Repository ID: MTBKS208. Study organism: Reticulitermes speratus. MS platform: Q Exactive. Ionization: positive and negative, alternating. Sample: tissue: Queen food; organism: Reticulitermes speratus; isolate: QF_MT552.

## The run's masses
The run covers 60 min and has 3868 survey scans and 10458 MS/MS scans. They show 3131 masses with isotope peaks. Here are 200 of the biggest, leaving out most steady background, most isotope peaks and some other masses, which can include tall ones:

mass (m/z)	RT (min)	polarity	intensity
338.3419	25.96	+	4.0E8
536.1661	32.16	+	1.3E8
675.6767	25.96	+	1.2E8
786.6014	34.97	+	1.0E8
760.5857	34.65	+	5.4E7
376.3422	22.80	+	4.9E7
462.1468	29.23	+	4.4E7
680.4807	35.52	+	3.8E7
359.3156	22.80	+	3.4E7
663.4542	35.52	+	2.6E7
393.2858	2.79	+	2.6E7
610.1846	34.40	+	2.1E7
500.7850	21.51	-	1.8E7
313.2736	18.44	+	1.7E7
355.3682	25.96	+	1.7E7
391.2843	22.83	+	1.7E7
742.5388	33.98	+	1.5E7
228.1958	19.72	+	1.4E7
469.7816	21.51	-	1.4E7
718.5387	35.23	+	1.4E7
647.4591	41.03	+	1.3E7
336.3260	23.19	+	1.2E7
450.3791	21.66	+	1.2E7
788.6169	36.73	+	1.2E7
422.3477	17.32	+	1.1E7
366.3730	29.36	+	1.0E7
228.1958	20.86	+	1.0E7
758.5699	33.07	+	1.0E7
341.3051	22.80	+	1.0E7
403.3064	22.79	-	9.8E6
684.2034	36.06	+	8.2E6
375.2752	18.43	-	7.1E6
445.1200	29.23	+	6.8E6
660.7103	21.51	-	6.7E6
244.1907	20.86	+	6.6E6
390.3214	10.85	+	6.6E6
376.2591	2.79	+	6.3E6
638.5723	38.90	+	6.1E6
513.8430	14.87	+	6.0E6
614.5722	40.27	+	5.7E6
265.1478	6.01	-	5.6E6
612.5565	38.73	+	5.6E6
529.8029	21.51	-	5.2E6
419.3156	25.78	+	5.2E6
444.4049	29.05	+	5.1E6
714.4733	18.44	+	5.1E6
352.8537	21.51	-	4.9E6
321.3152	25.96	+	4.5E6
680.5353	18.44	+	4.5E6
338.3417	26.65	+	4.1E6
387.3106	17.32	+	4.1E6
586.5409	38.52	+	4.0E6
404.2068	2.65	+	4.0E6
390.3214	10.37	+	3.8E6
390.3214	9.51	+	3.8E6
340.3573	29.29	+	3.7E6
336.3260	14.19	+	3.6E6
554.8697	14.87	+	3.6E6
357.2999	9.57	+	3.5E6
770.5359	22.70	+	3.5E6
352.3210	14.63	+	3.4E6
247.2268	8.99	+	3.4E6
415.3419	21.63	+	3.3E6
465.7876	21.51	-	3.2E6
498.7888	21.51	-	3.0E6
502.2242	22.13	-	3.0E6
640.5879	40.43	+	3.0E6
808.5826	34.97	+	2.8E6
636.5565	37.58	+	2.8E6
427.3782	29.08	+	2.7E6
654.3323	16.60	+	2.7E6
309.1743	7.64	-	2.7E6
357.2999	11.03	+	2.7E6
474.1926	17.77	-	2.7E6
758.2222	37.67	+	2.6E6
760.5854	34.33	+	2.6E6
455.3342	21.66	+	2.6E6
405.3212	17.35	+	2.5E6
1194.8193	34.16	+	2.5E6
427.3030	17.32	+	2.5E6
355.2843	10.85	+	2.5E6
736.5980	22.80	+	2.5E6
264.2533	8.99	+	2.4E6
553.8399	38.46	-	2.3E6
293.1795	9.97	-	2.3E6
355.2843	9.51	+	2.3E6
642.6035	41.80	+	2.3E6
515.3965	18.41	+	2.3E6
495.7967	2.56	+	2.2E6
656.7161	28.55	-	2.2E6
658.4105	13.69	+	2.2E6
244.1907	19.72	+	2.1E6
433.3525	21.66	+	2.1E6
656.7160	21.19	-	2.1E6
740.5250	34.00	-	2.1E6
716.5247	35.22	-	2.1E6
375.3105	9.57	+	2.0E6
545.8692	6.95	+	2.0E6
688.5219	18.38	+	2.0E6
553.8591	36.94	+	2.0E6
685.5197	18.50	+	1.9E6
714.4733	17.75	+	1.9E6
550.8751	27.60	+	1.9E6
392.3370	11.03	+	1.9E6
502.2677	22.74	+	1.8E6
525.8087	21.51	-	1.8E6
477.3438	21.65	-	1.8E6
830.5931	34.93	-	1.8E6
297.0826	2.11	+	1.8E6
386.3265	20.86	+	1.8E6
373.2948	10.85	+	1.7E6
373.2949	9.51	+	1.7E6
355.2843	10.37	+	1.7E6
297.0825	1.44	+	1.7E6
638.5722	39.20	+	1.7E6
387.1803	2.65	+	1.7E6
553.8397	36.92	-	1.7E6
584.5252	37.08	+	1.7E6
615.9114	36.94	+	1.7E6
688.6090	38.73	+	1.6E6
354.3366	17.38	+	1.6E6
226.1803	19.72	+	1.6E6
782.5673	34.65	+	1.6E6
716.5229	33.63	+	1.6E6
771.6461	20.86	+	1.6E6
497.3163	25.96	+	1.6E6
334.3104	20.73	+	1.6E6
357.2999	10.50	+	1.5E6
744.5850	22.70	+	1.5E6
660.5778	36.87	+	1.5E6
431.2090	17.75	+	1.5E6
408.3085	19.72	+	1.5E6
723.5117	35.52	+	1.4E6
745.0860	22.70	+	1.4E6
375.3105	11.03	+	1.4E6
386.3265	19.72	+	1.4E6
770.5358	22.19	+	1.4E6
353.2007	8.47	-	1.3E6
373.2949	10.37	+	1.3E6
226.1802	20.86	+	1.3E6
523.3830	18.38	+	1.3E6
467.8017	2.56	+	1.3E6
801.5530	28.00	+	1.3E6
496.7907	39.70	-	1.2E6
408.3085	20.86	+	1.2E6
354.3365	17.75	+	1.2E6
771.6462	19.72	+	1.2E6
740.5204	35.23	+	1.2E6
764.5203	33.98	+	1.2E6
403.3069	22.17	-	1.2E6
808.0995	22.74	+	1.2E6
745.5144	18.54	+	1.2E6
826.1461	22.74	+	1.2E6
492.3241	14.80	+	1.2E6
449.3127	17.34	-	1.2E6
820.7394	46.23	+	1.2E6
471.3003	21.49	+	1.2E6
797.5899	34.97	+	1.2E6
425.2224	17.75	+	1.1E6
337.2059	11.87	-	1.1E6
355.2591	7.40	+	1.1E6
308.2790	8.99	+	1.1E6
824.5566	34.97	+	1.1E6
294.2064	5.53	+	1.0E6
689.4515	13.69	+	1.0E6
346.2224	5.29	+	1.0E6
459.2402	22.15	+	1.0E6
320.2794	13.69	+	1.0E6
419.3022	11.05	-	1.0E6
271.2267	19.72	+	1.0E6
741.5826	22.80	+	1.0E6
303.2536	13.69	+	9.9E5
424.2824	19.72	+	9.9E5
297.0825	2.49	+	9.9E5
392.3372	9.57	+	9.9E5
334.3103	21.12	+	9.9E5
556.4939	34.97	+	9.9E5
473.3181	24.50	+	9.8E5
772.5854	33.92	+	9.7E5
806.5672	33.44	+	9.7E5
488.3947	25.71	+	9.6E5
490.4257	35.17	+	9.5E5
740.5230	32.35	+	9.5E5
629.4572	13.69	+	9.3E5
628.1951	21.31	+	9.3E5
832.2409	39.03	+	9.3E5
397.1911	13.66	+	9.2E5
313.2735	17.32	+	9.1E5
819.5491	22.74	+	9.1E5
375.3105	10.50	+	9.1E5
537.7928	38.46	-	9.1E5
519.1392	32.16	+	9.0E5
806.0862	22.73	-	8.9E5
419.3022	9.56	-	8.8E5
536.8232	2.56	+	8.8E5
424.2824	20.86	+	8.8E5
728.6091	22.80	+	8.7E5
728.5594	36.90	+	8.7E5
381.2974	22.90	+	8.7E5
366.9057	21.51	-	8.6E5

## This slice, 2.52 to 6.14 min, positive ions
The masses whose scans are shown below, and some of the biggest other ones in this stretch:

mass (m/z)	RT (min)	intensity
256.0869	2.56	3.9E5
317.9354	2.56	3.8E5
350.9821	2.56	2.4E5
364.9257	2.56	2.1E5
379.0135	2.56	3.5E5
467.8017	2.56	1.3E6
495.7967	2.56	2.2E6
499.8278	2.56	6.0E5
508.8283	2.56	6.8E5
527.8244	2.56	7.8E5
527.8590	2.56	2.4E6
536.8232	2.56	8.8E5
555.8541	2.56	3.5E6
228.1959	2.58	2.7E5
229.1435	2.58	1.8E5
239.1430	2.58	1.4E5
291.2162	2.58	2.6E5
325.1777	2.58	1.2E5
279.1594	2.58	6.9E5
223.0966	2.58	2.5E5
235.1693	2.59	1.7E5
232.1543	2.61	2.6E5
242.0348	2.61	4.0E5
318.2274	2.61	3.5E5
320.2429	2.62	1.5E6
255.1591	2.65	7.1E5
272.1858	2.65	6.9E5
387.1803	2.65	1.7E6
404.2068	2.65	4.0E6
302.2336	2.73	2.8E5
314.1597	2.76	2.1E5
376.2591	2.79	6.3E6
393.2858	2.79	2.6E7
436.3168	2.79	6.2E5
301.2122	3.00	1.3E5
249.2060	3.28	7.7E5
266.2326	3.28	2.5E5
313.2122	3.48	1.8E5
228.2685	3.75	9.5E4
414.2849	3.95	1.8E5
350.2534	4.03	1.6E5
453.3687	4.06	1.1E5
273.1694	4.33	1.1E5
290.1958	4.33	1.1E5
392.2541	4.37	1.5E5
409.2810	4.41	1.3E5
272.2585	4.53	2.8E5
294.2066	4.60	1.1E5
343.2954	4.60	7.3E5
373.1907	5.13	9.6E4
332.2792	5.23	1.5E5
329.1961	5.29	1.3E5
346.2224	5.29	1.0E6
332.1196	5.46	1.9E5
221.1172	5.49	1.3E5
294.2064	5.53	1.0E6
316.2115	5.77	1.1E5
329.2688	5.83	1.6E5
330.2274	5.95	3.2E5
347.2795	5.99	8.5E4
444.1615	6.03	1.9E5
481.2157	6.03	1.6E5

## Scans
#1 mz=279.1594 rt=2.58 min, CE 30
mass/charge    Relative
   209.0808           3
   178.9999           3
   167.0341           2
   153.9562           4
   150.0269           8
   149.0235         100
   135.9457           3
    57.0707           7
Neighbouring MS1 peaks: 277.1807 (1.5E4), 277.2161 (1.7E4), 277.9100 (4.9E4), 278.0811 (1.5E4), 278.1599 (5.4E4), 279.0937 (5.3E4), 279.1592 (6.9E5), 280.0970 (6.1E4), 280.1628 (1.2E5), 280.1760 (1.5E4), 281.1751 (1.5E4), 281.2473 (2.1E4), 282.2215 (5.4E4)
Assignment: [M+H]+ of C16H22O4; a weak lead is Dibutyl phthalate, CCCCOC(=O)c1ccccc1C(=O)OCCCC or something close to it. Likely class: Benzene and substituted derivatives.
Peak assignments: 57.0707 C4H9+ | 149.0235 C8H5O3+

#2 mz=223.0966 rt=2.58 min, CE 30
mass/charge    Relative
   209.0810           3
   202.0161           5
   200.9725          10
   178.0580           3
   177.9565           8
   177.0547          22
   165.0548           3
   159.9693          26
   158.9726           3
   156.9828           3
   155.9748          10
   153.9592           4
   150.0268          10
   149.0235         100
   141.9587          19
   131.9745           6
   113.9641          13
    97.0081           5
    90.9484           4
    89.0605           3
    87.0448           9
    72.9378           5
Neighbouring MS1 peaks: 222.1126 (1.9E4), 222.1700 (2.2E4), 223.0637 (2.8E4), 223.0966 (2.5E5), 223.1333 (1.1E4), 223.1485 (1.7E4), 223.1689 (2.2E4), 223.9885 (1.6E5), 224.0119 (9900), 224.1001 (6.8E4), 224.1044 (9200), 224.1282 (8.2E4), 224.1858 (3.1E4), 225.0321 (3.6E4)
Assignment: Likely Diethyl phthalate, CCOC(=O)c1ccccc1C(=O)OCC or a close isomer (C12H14O4, [M+H]+). Likely class: Benzene and substituted derivatives.
Possible structures for C12H14O4 [M+H]+ (probability): Diethyl phthalate, CCOC(=O)c1ccccc1C(=O)OCC, p=0.46 | other, p=0.54
Peak assignments: 87.0448 C4H7O2+ | 149.0235 C8H5O3+ (loss of C4H10O) | 177.0547 C10H9O3+ (loss of C2H6O)

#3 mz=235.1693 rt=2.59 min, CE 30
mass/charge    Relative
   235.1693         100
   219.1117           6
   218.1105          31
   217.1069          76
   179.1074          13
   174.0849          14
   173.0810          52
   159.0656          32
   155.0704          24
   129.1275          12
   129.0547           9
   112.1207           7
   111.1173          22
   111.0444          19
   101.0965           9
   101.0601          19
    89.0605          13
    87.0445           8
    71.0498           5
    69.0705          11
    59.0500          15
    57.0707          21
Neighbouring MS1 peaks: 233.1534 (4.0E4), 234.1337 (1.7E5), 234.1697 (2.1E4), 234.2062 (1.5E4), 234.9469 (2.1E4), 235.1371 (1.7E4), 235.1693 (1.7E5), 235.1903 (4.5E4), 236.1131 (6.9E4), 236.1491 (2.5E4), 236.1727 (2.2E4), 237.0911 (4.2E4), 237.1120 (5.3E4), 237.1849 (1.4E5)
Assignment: Ion formula probably C15H23O2+. This spectrum alone may not be enough to confirm it.

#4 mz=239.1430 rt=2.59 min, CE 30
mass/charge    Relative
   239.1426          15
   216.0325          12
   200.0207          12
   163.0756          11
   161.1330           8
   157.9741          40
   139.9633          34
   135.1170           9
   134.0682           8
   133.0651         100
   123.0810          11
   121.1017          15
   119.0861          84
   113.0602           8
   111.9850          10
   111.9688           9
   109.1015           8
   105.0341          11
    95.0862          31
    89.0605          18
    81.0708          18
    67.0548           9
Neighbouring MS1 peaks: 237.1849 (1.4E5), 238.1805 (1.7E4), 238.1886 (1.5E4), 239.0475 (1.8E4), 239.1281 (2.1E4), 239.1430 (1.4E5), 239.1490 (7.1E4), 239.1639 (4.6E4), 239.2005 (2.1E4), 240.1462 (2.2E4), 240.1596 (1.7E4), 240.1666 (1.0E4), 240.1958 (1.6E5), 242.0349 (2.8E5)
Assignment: Ion formula probably C17H19O+. This spectrum alone may not be enough to confirm it. The spectrum may be mixed.
Peak assignments: 67.0548 C5H7+ | 81.0708 C6H9+ | 95.0862 C7H11+ | 105.0341 C7H5O+ | 109.1015 C8H13+ | 119.0861 C9H11+ | 121.1017 C9H13+ | 123.0810 C8H11O+ | 133.0651 C9H9O+ | 135.1170 C10H15+ | 239.1426 C17H19O+ precursor

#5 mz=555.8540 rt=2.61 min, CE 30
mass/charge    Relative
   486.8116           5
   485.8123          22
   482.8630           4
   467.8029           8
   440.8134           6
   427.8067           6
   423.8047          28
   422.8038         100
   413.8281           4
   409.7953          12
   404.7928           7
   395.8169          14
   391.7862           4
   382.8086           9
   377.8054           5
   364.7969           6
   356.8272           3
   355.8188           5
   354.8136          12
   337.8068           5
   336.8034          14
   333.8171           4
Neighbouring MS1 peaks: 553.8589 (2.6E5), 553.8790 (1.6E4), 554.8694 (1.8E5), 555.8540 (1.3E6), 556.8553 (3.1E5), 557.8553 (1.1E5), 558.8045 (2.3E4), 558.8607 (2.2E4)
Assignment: Likely inorganic or metal-containing ion.

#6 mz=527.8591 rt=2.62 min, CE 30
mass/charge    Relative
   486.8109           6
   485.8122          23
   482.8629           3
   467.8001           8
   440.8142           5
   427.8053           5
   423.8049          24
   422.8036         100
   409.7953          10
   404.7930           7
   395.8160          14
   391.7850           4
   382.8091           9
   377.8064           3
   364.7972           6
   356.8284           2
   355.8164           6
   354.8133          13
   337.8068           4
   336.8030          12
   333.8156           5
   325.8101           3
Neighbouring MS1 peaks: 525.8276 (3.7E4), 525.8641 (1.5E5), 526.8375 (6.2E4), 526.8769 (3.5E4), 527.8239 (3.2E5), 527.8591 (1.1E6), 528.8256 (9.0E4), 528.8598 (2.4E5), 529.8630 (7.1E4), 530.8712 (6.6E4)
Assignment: Likely inorganic or metal-containing ion.

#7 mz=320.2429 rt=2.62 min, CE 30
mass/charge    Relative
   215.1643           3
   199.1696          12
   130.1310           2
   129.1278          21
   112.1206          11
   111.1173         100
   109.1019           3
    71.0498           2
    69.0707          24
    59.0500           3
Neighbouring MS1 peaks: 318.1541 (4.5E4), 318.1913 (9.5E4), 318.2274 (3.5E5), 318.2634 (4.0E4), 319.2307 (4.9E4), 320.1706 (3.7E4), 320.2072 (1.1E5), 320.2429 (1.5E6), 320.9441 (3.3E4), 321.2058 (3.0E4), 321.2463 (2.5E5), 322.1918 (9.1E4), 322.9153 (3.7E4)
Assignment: Ion C16H34NO5+, likely [M+NH4]+ of C16H30O5; structure open.
Peak assignments: 69.0707 C5H9+ | 111.1173 C8H15+ | 129.1278 C8H17O+ | 199.1696 C12H23O2+

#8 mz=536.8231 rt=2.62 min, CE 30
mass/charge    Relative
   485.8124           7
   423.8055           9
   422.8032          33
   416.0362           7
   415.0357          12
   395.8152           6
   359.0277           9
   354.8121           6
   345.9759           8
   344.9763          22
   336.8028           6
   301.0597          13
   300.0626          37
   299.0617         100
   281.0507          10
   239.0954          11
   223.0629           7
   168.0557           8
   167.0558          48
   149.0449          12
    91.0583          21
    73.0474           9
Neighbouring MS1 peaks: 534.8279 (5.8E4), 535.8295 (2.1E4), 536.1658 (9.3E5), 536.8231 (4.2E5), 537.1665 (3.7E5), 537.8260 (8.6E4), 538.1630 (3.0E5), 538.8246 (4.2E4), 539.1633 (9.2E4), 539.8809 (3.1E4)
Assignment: Likely siloxane background ion. The spectrum may be mixed.

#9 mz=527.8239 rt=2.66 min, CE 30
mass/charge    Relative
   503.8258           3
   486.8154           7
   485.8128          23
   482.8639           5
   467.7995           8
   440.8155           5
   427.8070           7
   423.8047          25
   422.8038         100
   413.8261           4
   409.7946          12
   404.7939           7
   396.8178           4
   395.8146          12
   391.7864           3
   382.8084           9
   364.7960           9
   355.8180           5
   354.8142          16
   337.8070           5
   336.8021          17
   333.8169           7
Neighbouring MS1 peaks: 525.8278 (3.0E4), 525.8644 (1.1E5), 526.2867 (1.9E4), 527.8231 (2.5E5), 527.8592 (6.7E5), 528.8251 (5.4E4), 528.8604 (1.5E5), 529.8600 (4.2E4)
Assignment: Likely inorganic or metal-containing ion. The spectrum may be mixed.

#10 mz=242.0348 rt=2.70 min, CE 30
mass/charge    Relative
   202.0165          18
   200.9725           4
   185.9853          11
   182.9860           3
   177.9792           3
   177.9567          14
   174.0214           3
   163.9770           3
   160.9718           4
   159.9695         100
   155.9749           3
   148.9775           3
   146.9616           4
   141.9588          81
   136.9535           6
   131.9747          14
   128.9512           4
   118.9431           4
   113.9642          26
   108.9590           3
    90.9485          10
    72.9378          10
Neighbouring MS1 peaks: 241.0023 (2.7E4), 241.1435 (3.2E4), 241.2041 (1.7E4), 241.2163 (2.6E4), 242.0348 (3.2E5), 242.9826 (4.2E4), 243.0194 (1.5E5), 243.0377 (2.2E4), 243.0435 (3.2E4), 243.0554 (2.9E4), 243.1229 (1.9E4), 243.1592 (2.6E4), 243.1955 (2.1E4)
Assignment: Likely inorganic or metal-containing ion.

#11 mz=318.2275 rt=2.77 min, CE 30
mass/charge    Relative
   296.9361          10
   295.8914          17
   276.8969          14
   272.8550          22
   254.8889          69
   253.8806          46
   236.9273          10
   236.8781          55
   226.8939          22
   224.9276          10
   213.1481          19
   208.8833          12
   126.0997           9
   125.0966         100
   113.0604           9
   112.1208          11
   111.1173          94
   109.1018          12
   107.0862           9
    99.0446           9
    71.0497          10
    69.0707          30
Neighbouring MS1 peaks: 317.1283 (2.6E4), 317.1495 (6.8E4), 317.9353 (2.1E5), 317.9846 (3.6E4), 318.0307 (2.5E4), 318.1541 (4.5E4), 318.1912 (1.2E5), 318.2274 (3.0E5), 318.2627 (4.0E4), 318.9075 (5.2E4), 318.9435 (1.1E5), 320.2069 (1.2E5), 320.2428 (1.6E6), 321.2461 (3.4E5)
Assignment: Ion C16H32NO5+, likely [M+NH4]+ of C16H28O5; structure open. Some main peaks are unassigned, so the spectrum may be mixed. The spectrum may be mixed.

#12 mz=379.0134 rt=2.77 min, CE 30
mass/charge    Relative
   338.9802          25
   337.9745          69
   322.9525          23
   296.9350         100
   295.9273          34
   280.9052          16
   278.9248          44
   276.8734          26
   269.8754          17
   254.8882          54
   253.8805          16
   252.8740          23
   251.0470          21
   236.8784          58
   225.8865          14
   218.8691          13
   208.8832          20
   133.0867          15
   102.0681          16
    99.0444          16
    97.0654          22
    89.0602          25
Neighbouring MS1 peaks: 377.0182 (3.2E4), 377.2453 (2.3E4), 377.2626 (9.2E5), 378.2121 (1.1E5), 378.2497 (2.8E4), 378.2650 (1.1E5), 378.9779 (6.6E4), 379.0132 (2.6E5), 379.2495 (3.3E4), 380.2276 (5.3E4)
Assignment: Likely inorganic or metal-containing ion.

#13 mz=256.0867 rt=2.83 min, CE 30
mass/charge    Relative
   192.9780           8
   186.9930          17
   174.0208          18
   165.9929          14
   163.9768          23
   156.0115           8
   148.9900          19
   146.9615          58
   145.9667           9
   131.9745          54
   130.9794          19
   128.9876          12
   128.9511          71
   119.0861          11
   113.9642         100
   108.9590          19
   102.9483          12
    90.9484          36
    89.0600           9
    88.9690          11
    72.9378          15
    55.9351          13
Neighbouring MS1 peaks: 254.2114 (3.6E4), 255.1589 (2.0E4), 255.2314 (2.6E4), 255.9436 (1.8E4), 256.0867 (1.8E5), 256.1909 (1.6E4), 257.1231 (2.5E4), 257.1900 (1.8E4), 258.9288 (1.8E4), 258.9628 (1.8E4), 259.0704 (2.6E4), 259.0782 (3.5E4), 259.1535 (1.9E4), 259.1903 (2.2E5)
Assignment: Likely iron adduct ion: FeC10H20N2O2+.

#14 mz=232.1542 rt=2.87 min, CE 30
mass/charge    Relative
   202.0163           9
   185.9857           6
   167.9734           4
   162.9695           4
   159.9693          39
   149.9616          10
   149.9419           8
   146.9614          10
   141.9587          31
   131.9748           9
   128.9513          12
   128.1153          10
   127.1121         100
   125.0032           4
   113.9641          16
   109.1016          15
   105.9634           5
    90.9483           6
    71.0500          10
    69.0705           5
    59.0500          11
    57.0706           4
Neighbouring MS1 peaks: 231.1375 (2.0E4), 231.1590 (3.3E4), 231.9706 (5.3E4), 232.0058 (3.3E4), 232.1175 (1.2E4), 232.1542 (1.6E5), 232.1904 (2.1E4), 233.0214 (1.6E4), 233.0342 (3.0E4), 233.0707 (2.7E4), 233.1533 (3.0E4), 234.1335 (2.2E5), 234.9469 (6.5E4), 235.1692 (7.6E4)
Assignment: Ion C11H22NO4+, likely [M+NH4]+ of C11H18O4; structure open.
Peak assignments: 57.0706 C4H9+ | 59.0500 C3H7O+ | 69.0705 C5H9+ | 71.0500 C4H7O+ | 109.1016 C8H13+ | 127.1121 C8H15O+

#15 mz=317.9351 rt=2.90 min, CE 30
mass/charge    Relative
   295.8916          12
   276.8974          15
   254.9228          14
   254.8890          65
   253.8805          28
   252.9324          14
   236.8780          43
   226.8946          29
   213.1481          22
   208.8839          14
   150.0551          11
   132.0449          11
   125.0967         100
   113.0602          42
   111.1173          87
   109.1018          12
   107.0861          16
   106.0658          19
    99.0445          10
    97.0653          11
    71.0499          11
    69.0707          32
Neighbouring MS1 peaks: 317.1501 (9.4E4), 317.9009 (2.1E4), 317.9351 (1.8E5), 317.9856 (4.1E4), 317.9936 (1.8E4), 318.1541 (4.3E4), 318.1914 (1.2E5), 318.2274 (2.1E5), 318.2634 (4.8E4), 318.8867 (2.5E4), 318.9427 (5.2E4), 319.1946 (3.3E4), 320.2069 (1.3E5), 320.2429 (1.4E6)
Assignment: Formula: undetermined. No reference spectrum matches. The spectrum may be mixed.

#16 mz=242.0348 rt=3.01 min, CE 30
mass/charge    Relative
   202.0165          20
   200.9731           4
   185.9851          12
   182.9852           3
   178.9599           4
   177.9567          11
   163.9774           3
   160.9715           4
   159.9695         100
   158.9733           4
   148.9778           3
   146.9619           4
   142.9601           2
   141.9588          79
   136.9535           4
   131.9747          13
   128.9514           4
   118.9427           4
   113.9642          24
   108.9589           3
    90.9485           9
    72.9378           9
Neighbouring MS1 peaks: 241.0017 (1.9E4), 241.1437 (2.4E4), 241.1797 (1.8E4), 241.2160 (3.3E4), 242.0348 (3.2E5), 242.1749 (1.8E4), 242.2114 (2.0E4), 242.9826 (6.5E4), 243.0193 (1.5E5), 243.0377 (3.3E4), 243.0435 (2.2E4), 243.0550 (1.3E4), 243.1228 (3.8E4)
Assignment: Likely inorganic or metal-containing ion.

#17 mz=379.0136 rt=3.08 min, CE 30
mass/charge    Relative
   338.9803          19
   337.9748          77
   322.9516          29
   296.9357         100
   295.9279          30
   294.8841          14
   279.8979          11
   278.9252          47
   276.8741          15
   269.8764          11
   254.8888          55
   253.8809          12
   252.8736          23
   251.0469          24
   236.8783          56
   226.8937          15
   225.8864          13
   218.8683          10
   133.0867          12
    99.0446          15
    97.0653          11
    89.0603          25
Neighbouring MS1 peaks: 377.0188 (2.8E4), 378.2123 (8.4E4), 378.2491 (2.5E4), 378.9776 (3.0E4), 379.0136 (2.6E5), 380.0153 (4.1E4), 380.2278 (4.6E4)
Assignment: Likely inorganic or metal-containing ion.

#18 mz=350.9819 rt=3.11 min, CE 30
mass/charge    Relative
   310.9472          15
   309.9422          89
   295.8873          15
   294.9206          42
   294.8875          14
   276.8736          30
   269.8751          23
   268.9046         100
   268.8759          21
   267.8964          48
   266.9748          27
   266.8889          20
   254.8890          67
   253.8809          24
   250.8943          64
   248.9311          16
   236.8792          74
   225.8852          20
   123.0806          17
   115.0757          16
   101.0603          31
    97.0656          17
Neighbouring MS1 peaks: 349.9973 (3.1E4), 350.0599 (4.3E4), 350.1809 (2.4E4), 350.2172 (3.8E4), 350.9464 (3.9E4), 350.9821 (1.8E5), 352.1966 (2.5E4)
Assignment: Likely inorganic or metal-containing ion.

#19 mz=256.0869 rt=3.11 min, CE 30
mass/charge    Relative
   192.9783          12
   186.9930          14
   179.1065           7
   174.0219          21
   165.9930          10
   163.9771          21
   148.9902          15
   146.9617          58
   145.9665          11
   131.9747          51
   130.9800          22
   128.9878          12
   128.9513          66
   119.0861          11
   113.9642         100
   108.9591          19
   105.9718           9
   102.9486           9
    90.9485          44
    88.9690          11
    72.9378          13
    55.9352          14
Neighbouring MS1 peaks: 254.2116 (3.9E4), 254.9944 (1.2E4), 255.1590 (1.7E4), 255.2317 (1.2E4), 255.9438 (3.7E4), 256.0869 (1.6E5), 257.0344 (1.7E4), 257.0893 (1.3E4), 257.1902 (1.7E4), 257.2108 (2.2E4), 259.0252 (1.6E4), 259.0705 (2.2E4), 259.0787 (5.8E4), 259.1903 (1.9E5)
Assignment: Likely iron adduct ion: FeC10H20N2O2+.

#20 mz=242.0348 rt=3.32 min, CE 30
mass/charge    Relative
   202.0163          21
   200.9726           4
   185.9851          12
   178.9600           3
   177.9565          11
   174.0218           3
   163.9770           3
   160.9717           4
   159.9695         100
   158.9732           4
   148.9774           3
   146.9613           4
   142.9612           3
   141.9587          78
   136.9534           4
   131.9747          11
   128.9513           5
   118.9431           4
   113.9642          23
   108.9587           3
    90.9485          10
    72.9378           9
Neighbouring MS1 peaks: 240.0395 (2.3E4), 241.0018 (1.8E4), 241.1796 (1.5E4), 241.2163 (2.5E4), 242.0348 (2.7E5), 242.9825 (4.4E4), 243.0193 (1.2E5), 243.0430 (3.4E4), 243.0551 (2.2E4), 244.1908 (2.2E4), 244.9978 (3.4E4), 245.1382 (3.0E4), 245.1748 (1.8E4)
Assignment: Likely inorganic or metal-containing ion.

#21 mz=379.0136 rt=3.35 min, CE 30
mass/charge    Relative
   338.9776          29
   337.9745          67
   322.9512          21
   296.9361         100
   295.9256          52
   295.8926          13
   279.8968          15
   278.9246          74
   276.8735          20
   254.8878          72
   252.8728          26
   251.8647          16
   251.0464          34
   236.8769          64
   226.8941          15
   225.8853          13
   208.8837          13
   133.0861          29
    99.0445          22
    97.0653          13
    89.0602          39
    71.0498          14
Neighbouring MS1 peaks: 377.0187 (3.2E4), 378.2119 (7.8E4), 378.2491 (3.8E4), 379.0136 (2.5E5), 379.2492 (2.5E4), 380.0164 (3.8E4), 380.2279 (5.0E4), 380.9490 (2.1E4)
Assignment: Likely inorganic or metal-containing ion.

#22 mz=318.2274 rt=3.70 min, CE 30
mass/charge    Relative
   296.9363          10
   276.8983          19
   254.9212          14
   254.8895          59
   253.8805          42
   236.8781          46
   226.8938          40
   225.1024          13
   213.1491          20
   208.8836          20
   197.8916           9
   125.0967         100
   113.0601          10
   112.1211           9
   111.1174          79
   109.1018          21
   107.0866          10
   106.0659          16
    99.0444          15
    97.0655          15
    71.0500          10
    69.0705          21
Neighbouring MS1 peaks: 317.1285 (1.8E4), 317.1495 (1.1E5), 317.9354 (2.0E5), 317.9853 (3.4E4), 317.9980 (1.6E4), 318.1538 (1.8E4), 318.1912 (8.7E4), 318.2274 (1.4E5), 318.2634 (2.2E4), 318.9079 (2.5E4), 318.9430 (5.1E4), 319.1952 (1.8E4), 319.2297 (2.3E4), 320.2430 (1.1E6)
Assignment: Ion C16H32NO5+, likely [M+NH4]+ of C16H28O5; structure open.
Peak assignments: 69.0705 C5H9+ | 71.0500 C4H7O+ | 97.0655 C6H9O+ | 99.0444 C5H7O2+ | 107.0866 C8H11+ | 109.1018 C8H13+ | 111.1174 C8H15+ | 113.0601 C6H9O2+ | 125.0967 C8H13O+ | 213.1491 C12H21O3+

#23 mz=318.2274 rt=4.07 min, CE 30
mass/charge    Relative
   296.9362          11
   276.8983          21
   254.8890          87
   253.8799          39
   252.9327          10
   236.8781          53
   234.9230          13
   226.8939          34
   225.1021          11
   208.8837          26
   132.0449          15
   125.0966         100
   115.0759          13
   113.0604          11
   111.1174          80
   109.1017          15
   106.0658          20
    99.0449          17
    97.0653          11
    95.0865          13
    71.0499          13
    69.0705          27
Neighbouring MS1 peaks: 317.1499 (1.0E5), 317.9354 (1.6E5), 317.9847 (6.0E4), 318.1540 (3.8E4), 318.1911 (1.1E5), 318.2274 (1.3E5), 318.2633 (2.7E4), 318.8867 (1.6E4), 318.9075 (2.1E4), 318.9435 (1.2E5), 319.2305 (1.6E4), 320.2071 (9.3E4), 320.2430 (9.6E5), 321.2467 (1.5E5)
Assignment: Ion formula C16H32NO5+; adduct and structure open.
Peak assignments: 69.0705 C5H9+ | 71.0499 C4H7O+ | 95.0865 C7H11+ | 97.0653 C6H9O+ | 99.0449 C5H7O2+ | 109.1017 C8H13+ | 111.1174 C8H15+ | 113.0604 C6H9O2+ | 115.0759 C6H11O2+ | 125.0966 C8H13O+

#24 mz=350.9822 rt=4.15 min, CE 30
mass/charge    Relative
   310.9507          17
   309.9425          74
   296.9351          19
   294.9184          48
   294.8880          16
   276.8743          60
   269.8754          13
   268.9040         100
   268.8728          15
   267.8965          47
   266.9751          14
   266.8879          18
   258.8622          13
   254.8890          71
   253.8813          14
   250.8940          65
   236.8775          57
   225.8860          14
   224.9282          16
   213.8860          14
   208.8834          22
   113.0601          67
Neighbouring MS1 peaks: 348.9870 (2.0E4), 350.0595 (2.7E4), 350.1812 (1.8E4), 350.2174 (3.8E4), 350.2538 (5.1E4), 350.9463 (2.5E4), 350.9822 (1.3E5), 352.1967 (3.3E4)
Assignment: Likely inorganic or metal-containing ion.

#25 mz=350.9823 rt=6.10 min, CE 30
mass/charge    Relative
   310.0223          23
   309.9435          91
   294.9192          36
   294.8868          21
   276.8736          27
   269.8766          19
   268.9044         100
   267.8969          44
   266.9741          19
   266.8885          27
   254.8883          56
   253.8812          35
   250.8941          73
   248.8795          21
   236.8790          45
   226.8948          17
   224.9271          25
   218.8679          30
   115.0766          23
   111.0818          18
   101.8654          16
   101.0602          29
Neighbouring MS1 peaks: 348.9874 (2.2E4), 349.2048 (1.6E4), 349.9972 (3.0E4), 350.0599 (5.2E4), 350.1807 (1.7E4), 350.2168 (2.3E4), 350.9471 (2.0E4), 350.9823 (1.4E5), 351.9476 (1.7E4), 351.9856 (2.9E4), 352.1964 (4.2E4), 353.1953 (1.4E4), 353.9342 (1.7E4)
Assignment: Likely inorganic or metal-containing ion.

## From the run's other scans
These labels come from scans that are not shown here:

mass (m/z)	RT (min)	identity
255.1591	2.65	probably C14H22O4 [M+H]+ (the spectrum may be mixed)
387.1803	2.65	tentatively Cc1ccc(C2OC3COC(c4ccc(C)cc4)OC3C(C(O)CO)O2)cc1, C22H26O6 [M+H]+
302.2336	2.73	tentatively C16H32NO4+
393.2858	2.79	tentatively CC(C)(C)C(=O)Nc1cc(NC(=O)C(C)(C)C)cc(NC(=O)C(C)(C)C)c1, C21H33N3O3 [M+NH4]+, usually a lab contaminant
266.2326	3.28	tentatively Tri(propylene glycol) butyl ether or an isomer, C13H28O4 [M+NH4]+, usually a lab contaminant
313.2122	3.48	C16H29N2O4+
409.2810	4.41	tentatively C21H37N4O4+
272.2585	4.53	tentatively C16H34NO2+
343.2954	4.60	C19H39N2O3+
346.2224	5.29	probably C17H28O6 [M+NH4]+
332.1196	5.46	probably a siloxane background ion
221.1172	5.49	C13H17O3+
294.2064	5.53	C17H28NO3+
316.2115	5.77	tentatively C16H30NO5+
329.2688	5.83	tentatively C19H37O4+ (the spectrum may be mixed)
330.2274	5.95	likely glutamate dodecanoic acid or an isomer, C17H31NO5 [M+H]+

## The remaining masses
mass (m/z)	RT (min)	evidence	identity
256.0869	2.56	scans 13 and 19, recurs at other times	probably an iron adduct ion (perhaps background, or a peak's tail)
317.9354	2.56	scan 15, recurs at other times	unassigned (perhaps background, or a peak's tail)
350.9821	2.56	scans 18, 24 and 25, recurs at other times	probably an inorganic or metal-containing ion (perhaps background, or a peak's tail)
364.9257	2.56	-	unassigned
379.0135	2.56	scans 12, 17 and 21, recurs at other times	probably an inorganic or metal-containing ion (perhaps background, or a peak's tail)
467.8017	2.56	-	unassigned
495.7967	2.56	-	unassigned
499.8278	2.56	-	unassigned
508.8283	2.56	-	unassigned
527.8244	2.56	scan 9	probably an inorganic or metal-containing ion
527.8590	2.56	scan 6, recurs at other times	probably an inorganic or metal-containing ion (perhaps background, or a peak's tail)
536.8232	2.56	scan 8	probably a siloxane background ion
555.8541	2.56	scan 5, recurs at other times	probably an inorganic or metal-containing ion (perhaps background, or a peak's tail)
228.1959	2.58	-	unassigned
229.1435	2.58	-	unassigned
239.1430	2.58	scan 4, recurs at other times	tentatively C17H19O+ (the spectrum may be mixed) (perhaps background, or a peak's tail)
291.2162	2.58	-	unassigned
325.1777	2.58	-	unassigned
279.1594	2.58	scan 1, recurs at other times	tentatively Dibutyl phthalate or an isomer, C16H22O4 [M+H]+, usually a lab contaminant (perhaps background, or a peak's tail)
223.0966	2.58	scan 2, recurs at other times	likely Diethyl phthalate or an isomer, C12H14O4 [M+H]+, usually a lab contaminant (perhaps background, or a peak's tail)
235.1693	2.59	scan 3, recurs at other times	tentatively C15H23O2+ (perhaps background, or a peak's tail)
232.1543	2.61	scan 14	probably C11H18O4 [M+NH4]+
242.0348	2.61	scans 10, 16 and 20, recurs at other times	probably an inorganic or metal-containing ion (perhaps background, or a peak's tail)
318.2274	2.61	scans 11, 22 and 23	probably C16H28O5 [M+NH4]+ (the spectrum may be mixed)
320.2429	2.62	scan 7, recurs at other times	probably C16H30O5 [M+NH4]+ (perhaps background, or a peak's tail)
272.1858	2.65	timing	probably [M+NH4]+ of the molecule that gives 255.1591 (C14H22O4)
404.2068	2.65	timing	probably [M+NH4]+ of the molecule that gives 387.1803 (C22H26O6)
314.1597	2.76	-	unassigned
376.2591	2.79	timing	probably [M+H]+ of the molecule that gives 393.2858 (C21H33N3O3), usually a lab contaminant
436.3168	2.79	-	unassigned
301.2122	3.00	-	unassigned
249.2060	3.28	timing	probably [M+H]+ of the molecule that gives 266.2326 (tentatively Tri(propylene glycol) butyl ether or an isomer), usually a lab contaminant
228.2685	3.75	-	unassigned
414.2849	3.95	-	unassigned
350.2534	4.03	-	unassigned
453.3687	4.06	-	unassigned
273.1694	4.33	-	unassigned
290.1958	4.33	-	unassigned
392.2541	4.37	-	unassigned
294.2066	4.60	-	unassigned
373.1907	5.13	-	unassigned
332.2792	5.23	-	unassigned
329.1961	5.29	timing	probably [M+H]+ of the molecule that gives 346.2224 (C17H28O6)
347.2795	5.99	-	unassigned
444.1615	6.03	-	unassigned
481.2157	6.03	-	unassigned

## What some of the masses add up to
- At 2.65 min, 2 masses probably come from one molecule, tentatively Cc1ccc(C2OC3COC(c4ccc(C)cc4)OC3C(C(O)CO)O2)cc1 (C22H26O6): 387.1803 [M+H]+ and 404.2068 [M+NH4]+.
- At 2.65 min, 2 masses probably come from one molecule, C14H22O4: 255.1591 [M+H]+ and 272.1858 [M+NH4]+.
- At 2.79 min, 2 masses probably come from one molecule, tentatively CC(C)(C)C(=O)Nc1cc(NC(=O)C(C)(C)C)cc(NC(=O)C(C)(C)C)c1 (C21H33N3O3), usually a lab contaminant: 393.2858 [M+NH4]+ and 376.2591 [M+H]+.
- At 3.28 min, 2 masses probably come from one molecule, tentatively Tri(propylene glycol) butyl ether or an isomer (C13H28O4), usually a lab contaminant: 266.2326 [M+NH4]+ and 249.2060 [M+H]+.
- At 5.29 min, 2 masses probably come from one molecule, C17H28O6: 346.2224 [M+NH4]+ and 329.1961 [M+H]+.